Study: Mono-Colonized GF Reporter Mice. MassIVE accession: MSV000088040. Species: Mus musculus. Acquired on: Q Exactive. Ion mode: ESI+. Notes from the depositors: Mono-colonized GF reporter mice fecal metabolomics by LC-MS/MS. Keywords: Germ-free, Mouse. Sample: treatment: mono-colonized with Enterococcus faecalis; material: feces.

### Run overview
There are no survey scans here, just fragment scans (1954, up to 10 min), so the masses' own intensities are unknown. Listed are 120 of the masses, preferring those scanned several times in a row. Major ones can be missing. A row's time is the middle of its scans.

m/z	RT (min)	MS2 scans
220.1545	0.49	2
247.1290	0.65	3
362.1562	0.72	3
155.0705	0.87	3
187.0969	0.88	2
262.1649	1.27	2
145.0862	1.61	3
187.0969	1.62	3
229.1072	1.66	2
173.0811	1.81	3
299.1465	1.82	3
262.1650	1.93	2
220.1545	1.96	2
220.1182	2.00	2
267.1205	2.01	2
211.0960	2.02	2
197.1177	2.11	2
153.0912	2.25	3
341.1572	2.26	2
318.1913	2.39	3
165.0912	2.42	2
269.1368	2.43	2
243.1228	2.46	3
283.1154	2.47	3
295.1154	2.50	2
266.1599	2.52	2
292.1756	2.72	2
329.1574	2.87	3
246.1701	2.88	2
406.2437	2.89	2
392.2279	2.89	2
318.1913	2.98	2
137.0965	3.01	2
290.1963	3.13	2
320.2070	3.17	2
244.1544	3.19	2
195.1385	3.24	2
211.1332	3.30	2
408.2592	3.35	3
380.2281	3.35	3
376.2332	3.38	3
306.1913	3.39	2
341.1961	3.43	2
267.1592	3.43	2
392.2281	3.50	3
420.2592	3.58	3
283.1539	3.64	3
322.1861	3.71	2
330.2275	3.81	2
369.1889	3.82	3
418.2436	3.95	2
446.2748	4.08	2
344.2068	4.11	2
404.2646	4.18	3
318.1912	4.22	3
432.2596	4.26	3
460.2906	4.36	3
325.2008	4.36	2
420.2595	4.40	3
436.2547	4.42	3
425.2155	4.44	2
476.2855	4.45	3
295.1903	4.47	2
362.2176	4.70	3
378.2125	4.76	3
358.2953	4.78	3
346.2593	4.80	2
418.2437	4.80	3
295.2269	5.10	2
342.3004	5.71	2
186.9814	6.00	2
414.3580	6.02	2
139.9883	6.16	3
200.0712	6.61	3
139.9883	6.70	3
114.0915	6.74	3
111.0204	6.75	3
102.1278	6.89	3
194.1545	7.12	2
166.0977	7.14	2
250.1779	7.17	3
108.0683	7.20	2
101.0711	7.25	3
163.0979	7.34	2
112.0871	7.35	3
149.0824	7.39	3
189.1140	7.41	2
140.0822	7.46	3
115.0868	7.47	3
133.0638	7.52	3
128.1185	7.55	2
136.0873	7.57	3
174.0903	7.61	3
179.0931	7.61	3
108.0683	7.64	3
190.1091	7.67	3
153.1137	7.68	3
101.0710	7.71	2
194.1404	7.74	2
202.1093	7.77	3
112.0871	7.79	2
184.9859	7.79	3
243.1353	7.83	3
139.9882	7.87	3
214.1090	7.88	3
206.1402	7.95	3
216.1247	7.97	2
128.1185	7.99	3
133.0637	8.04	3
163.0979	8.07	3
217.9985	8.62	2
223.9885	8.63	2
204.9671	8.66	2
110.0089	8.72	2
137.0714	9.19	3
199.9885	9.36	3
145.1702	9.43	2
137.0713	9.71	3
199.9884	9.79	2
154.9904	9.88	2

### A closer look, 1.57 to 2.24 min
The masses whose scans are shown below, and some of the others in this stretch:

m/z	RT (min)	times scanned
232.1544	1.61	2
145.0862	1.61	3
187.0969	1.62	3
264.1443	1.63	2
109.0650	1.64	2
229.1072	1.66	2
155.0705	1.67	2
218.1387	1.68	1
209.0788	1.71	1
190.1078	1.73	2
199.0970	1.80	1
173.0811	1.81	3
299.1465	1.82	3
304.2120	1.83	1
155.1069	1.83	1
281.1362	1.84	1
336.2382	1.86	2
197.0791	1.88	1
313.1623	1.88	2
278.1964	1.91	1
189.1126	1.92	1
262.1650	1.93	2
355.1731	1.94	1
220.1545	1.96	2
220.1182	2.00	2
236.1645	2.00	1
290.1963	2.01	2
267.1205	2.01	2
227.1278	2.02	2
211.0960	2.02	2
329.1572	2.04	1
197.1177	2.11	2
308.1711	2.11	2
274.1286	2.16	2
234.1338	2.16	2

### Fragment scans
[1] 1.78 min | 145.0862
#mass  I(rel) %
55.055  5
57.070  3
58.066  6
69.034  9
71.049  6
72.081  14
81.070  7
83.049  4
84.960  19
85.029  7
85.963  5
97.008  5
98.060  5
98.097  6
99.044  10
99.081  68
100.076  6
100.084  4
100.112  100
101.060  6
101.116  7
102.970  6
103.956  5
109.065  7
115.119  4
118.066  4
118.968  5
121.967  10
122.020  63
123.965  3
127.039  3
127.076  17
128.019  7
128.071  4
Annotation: Likely formula C7H12O3 ([M+H]+, ion C7H13O3+). Much of the strong signal is not assigned to this ion.

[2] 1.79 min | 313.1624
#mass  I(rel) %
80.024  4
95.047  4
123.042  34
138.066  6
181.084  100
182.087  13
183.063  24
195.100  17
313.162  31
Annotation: Likely formula C14H26O6 ([M+Na]+, ion C14H26NaO6+). Estimated probability 0.88.
Assigned peaks: 123.042 C5H8NaO2+ (loss of C9H18O4) | 181.084 C8H14NaO3+ (loss of C6H12O3) | 183.063 C7H12NaO4+ (loss of C7H14O2) | 195.100 C9H16NaO3+ (loss of C5H10O3) | 313.162 C14H26NaO6+ precursor

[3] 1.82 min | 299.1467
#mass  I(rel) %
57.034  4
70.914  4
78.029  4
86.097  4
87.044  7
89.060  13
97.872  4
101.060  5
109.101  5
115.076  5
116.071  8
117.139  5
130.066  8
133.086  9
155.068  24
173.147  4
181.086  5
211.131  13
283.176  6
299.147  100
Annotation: Fragments with one fitting formula: 130.066 C9H8N+, 117.139 C6H17N2+, 116.071 C5H10NO2+, 115.076 C6H11O2+, 109.101 C8H13+, 89.060 C4H9O2+, 87.044 C4H7O2+, 86.097 C5H12N+, 57.034 C3H5O+. Tentative formulas, best first: C11H19N6O4+, score 0.28.

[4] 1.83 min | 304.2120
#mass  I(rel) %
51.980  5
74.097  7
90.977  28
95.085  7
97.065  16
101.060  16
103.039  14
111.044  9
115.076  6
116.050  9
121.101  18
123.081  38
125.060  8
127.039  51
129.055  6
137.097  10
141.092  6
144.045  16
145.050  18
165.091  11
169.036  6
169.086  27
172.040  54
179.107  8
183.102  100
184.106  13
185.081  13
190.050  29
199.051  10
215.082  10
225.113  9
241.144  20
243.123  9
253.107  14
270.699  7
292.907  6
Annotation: Tentative composition C15H30NO5+. This scan alone may not settle the call. Much of the strong signal is not assigned to this ion.

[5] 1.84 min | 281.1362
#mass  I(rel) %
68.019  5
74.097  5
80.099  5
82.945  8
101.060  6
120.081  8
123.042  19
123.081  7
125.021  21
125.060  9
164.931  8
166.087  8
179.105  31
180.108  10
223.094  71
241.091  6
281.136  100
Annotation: Fragments with one fitting formula: 125.060 C7H9O2+, 120.081 C8H10N+, 74.097 C4H12N+.

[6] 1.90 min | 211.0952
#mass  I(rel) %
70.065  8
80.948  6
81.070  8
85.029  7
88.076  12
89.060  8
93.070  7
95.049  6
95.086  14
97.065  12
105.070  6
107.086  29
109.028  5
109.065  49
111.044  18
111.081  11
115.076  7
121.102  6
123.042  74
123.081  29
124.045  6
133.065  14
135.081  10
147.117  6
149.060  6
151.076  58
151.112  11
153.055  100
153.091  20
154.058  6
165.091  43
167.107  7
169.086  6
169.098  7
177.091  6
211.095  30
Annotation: Tentative composition C9H16NaO4+. This spectrum alone may not be enough to confirm it. Estimated probability 0.55.
Assigned peaks: 81.070 C6H9+ (loss of C3H7NaO4) | 85.029 C4H5O2+ (loss of C5H11NaO2) | 89.060 C4H9O2+ (loss of C5H7NaO2) | 93.070 C7H9+ | 95.049 C6H7O+ | 95.086 C7H11+ (loss of C2H5NaO4) | 97.065 C6H9O+ (loss of C3H7NaO3) | 105.070 C8H9+ | 107.086 C8H11+ | 109.028 C6H5O2+ | 109.065 C7H9O+ | 111.044 C6H7O2+ | 111.081 C7H11O+ (loss of C2H5NaO3) | 115.076 C6H11O2+ (loss of C3H5NaO2) | 123.042 C5H8NaO2+ (loss of C4H8O2) | 133.065 C9H9O+ | 135.081 C9H11O+ | 151.076 C9H11O2+ | 153.091 C9H13O2+ | 169.086 C9H13O3+ | 211.095 C9H16NaO4+ precursor

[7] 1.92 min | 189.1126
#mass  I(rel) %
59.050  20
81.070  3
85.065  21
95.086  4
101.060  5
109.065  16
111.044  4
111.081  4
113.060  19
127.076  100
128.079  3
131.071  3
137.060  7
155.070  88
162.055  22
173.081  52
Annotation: The ion is C9H17O4+. This scan alone may not settle the call. Estimated probability 0.95.
Assigned peaks: 59.050 C3H7O+ (loss of C6H10O3) | 85.065 C5H9O+ (loss of C4H8O3) | 95.086 C7H11+ (loss of C2H6O4) | 101.060 C5H9O2+ (loss of C4H8O2) | 109.065 C7H9O+ | 113.060 C6H9O2+ (loss of C3H8O2) | 127.076 C7H11O2+ (loss of C2H6O2) | 137.060 C8H9O2+ | 155.070 C8H11O3+ | 173.081 C8H13O4+ (loss of CH4)

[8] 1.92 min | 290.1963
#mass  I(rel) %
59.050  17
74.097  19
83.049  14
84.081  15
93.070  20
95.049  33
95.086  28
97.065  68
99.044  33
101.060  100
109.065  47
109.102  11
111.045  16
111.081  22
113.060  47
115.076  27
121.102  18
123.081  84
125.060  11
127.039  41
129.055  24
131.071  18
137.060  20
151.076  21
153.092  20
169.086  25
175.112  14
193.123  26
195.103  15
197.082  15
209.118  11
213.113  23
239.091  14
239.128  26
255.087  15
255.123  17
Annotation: Likely formula C14H24O5 ([M+NH4]+, ion C14H28NO5+). Estimated probability 0.83.
Assigned peaks: 59.050 C3H7O+ | 83.049 C5H7O+ | 93.070 C7H9+ | 95.049 C6H7O+ | 95.086 C7H11+ (loss of C7H17NO5) | 97.065 C6H9O+ (loss of C8H19NO4) | 99.044 C5H7O2+ (loss of C9H21NO3) | 101.060 C5H9O2+ (loss of C9H19NO3) | 109.065 C7H9O+ | 109.102 C8H13+ (loss of C6H15NO5) | 111.045 C6H7O2+ | 111.081 C7H11O+ (loss of C7H17NO4) | 113.060 C6H9O2+ (loss of C8H19NO3) | 115.076 C6H11O2+ (loss of C8H17NO3) | 125.060 C7H9O2+ | 127.039 C6H7O3+ | 129.055 C6H9O3+ (loss of C8H19NO2) | 131.071 C6H11O3+ (loss of C8H17NO2) | 137.060 C8H9O2+ | 151.076 C9H11O2+ | 153.092 C9H13O2+ | 175.112 C12H15O+ | 193.123 C12H17O2+ | 195.103 C11H15O3+ | 209.118 C12H17O3+ | 213.113 C11H17O4+

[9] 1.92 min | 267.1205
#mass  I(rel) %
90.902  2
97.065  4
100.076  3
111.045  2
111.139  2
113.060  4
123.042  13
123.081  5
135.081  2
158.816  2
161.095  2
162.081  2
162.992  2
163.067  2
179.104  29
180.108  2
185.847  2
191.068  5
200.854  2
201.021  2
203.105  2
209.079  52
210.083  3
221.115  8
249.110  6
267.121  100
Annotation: Likely formula C12H20O5 ([M+Na]+, ion C12H20NaO5+). Estimated probability 0.88.
Assigned peaks: 97.065 C6H9O+ (loss of C6H11NaO4) | 113.060 C6H9O2+ (loss of C6H11NaO3) | 123.042 C5H8NaO2+ (loss of C7H12O3) | 135.081 C9H11O+ | 161.095 C9H14NaO+ (loss of C3H6O4) | 179.104 C9H16NaO2+ (loss of C3H4O3) | 191.068 C9H12NaO3+ (loss of C3H8O2) | 203.105 C11H16NaO2+ (loss of CH2O2 + H2O) | 209.079 C9H14NaO4+ (loss of C3H6O) | 221.115 C11H18NaO3+ (loss of CH2O2) | 249.110 C12H18NaO4+ (loss of H2O) | 267.121 C12H20NaO5+ precursor

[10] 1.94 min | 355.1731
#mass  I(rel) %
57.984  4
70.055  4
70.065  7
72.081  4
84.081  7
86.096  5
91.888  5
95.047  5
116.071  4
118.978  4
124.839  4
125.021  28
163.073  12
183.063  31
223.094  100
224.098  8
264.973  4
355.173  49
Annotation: Tentative composition C16H28NaO7+. Estimated probability 0.71.
Assigned peaks: 95.047 C4H8NaO+ | 125.021 C4H6NaO3+ | 163.073 C8H12NaO2+ (loss of C8H16O5) | 183.063 C7H12NaO4+ (loss of C9H16O3) | 223.094 C10H16NaO4+ (loss of C6H12O3) | 355.173 C16H28NaO7+ precursor

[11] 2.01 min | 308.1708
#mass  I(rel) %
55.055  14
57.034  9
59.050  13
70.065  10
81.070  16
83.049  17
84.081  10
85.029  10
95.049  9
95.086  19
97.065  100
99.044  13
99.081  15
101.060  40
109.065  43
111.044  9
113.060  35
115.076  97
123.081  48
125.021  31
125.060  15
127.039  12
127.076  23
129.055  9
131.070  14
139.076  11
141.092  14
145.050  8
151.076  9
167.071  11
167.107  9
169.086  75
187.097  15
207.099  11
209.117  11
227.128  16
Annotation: Tentative composition C13H26NO7+. Estimated probability 0.75.
Assigned peaks: 55.055 C4H7+ | 57.034 C3H5O+ | 59.050 C3H7O+ | 81.070 C6H9+ | 83.049 C5H7O+ | 85.029 C4H5O2+ | 95.049 C6H7O+ | 95.086 C7H11+ | 97.065 C6H9O+ | 99.044 C5H7O2+ | 99.081 C6H11O+ | 101.060 C5H9O2+ | 109.065 C7H9O+ | 111.044 C6H7O2+ | 113.060 C6H9O2+ (loss of C7H17NO5) | 115.076 C6H11O2+ (loss of C7H15NO5) | 125.060 C7H9O2+ | 127.039 C6H7O3+ | 127.076 C7H11O2+ (loss of C6H15NO5) | 129.055 C6H9O3+ (loss of C7H17NO4) | 131.070 C6H11O3+ (loss of C7H15NO4) | 139.076 C8H11O2+ | 141.092 C8H13O2+ (loss of C5H13NO5) | 145.050 C6H9O4+ (loss of C7H17NO3) | 151.076 C9H11O2+ | 167.071 C9H11O3+ | 167.107 C10H15O2+ | 169.086 C9H13O3+ | 187.097 C9H15O4+ (loss of C4H11NO3) | 209.117 C12H17O3+ | 227.128 C12H19O4+

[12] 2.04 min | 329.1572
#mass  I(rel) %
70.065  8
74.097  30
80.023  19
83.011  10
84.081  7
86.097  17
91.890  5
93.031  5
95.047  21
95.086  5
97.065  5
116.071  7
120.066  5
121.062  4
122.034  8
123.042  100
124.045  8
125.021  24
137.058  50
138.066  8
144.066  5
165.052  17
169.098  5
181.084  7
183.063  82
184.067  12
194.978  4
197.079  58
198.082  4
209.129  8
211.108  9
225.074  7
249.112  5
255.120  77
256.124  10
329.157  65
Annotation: Fragments with one fitting formula: 169.098 C8H13N2O2+, 138.066 C6H8N3O+, 116.071 C5H10NO2+, 97.065 C6H9O+, 95.086 C7H11+, 86.097 C5H12N+, 84.081 C5H10N+, 74.097 C4H12N+, 70.065 C4H8N+.

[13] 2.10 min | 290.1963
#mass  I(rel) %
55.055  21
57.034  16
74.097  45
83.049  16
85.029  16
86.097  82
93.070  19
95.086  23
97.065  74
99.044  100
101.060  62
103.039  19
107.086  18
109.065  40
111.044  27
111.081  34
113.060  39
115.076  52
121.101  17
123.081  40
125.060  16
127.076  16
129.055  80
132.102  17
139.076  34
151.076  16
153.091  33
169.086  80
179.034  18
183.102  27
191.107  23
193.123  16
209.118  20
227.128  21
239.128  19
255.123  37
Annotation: Tentative composition C14H28NO5+. Estimated probability 0.80.
Assigned peaks: 55.055 C4H7+ | 57.034 C3H5O+ | 83.049 C5H7O+ | 85.029 C4H5O2+ | 93.070 C7H9+ | 95.086 C7H11+ (loss of C7H17NO5) | 97.065 C6H9O+ (loss of C8H19NO4) | 99.044 C5H7O2+ (loss of C9H21NO3) | 101.060 C5H9O2+ (loss of C9H19NO3) | 103.039 C4H7O3+ (loss of C10H21NO2) | 107.086 C8H11+ | 109.065 C7H9O+ | 111.044 C6H7O2+ | 111.081 C7H11O+ (loss of C7H17NO4) | 113.060 C6H9O2+ (loss of C8H19NO3) | 115.076 C6H11O2+ (loss of C8H17NO3) | 125.060 C7H9O2+ | 127.076 C7H11O2+ (loss of C7H17NO3) | 129.055 C6H9O3+ (loss of C8H19NO2) | 139.076 C8H11O2+ | 151.076 C9H11O2+ | 153.091 C9H13O2+ | 191.107 C12H15O2+ | 193.123 C12H17O2+ | 209.118 C12H17O3+ | 227.128 C12H19O4+

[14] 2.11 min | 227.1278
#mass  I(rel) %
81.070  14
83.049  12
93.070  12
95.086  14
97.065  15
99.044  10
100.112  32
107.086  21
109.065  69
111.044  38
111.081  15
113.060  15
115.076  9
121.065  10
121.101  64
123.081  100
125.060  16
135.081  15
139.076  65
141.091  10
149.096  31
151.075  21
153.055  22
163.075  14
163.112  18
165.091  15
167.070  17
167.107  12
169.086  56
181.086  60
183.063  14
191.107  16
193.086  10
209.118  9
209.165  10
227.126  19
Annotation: Likely formula C12H18O4 ([M+H]+, ion C12H19O4+). Estimated probability 0.82.
Assigned peaks: 81.070 C6H9+ (loss of C6H10O4) | 83.049 C5H7O+ (loss of C7H12O3) | 93.070 C7H9+ (loss of C5H10O4) | 95.086 C7H11+ (loss of C5H8O4) | 97.065 C6H9O+ (loss of C6H10O3) | 99.044 C5H7O2+ (loss of C7H12O2) | 107.086 C8H11+ (loss of C4H8O4) | 109.065 C7H9O+ (loss of C5H10O3) | 111.044 C6H7O2+ (loss of C6H12O2) | 111.081 C7H11O+ (loss of C5H8O3) | 113.060 C6H9O2+ (loss of C6H10O2) | 115.076 C6H11O2+ (loss of C6H8O2) | 121.065 C8H9O+ (loss of C4H10O3) | 125.060 C7H9O2+ (loss of C5H10O2) | 135.081 C9H11O+ (loss of C3H8O3) | 139.076 C8H11O2+ (loss of C4H8O2) | 141.091 C8H13O2+ (loss of C4H6O2) | 149.096 C10H13O+ (loss of C2H6O3) | 151.075 C9H11O2+ (loss of C3H8O2) | 153.055 C8H9O3+ (loss of C4H10O) | 163.075 C10H11O2+ | 163.112 C11H15O+ (loss of CH2O2 + H2O) | 165.091 C10H13O2+ (loss of C2H6O2) | 167.070 C9H11O3+ (loss of C3H8O) | 167.107 C10H15O2+ (loss of C2H4O2) | 169.086 C9H13O3+ (loss of C3H6O) | 181.086 C10H13O3+ (loss of C2H6O) | 191.107 C12H15O2+ (loss of 2 H2O) | 193.086 C11H13O3+ | 209.118 C12H17O3+ (loss of H2O) | 227.126 C12H19O4+ precursor

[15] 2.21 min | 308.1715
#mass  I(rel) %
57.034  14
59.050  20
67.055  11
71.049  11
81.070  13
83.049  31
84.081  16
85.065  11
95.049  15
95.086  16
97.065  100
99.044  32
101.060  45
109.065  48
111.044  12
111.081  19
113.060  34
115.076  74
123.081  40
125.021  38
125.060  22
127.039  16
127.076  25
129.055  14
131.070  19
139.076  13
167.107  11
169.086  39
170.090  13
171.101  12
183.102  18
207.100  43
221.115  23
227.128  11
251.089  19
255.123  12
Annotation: Tentative composition C13H26NO7+. Estimated probability 0.75.
Assigned peaks: 57.034 C3H5O+ | 59.050 C3H7O+ | 67.055 C5H7+ | 71.049 C4H7O+ | 81.070 C6H9+ | 83.049 C5H7O+ | 85.065 C5H9O+ | 95.049 C6H7O+ | 95.086 C7H11+ | 97.065 C6H9O+ | 99.044 C5H7O2+ | 101.060 C5H9O2+ | 109.065 C7H9O+ | 111.044 C6H7O2+ | 111.081 C7H11O+ (loss of C6H15NO6) | 113.060 C6H9O2+ (loss of C7H17NO5) | 115.076 C6H11O2+ (loss of C7H15NO5) | 125.060 C7H9O2+ | 127.039 C6H7O3+ | 127.076 C7H11O2+ (loss of C6H15NO5) | 129.055 C6H9O3+ (loss of C7H17NO4) | 131.070 C6H11O3+ (loss of C7H15NO4) | 139.076 C8H11O2+ | 167.107 C10H15O2+ | 169.086 C9H13O3+ | 171.101 C9H15O3+ (loss of C4H11NO4) | 183.102 C10H15O3+ | 227.128 C12H19O4+ | 255.123 C13H19O5+ (loss of 2 H2O + NH3)

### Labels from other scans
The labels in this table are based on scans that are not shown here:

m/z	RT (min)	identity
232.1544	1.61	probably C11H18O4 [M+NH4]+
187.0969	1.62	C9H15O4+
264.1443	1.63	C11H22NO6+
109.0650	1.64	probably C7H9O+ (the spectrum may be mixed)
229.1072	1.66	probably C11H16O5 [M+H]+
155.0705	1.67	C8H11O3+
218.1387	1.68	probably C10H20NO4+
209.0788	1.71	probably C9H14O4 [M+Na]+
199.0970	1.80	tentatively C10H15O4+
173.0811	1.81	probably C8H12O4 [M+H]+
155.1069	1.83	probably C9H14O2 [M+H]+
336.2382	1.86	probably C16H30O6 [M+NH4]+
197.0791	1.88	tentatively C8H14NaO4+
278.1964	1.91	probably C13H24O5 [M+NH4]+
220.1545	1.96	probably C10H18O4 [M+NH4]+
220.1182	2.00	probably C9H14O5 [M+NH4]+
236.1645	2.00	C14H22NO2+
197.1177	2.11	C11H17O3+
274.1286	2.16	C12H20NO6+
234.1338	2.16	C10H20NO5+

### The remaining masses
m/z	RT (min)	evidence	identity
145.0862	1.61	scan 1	probably C7H12O3 [M+H]+ (the spectrum may be mixed)
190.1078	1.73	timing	probably [M+NH4]+ of the molecule that gives 173.0811 (C8H12O4)
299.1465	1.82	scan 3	unassigned
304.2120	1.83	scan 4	tentatively C15H30NO5+ (the spectrum may be mixed)
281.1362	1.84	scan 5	unassigned
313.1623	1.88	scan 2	probably C14H26O6 [M+Na]+
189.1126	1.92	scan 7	probably C9H17O4+
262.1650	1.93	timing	probably [M+NH4]+ of the molecule that gives 267.1205 (C12H20O5)
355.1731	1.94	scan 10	tentatively C16H28NaO7+
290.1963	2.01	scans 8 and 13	probably C14H24O5 [M+NH4]+, in a PEG-type series, so probably a contaminant
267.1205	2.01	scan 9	probably C12H20O5 [M+Na]+
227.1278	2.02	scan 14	probably C12H18O4 [M+H]+
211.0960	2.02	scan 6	tentatively C9H16NaO4+
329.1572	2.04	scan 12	unassigned
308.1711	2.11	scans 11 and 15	tentatively C13H26NO7+

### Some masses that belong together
- At 1.81 min, 2 masses probably come from one molecule, C8H12O4: 173.0811 [M+H]+ and 190.1078 [M+NH4]+.
- At 2.01 min, 2 masses probably come from one molecule, C12H20O5: 267.1205 [M+Na]+ and 262.1650 [M+NH4]+.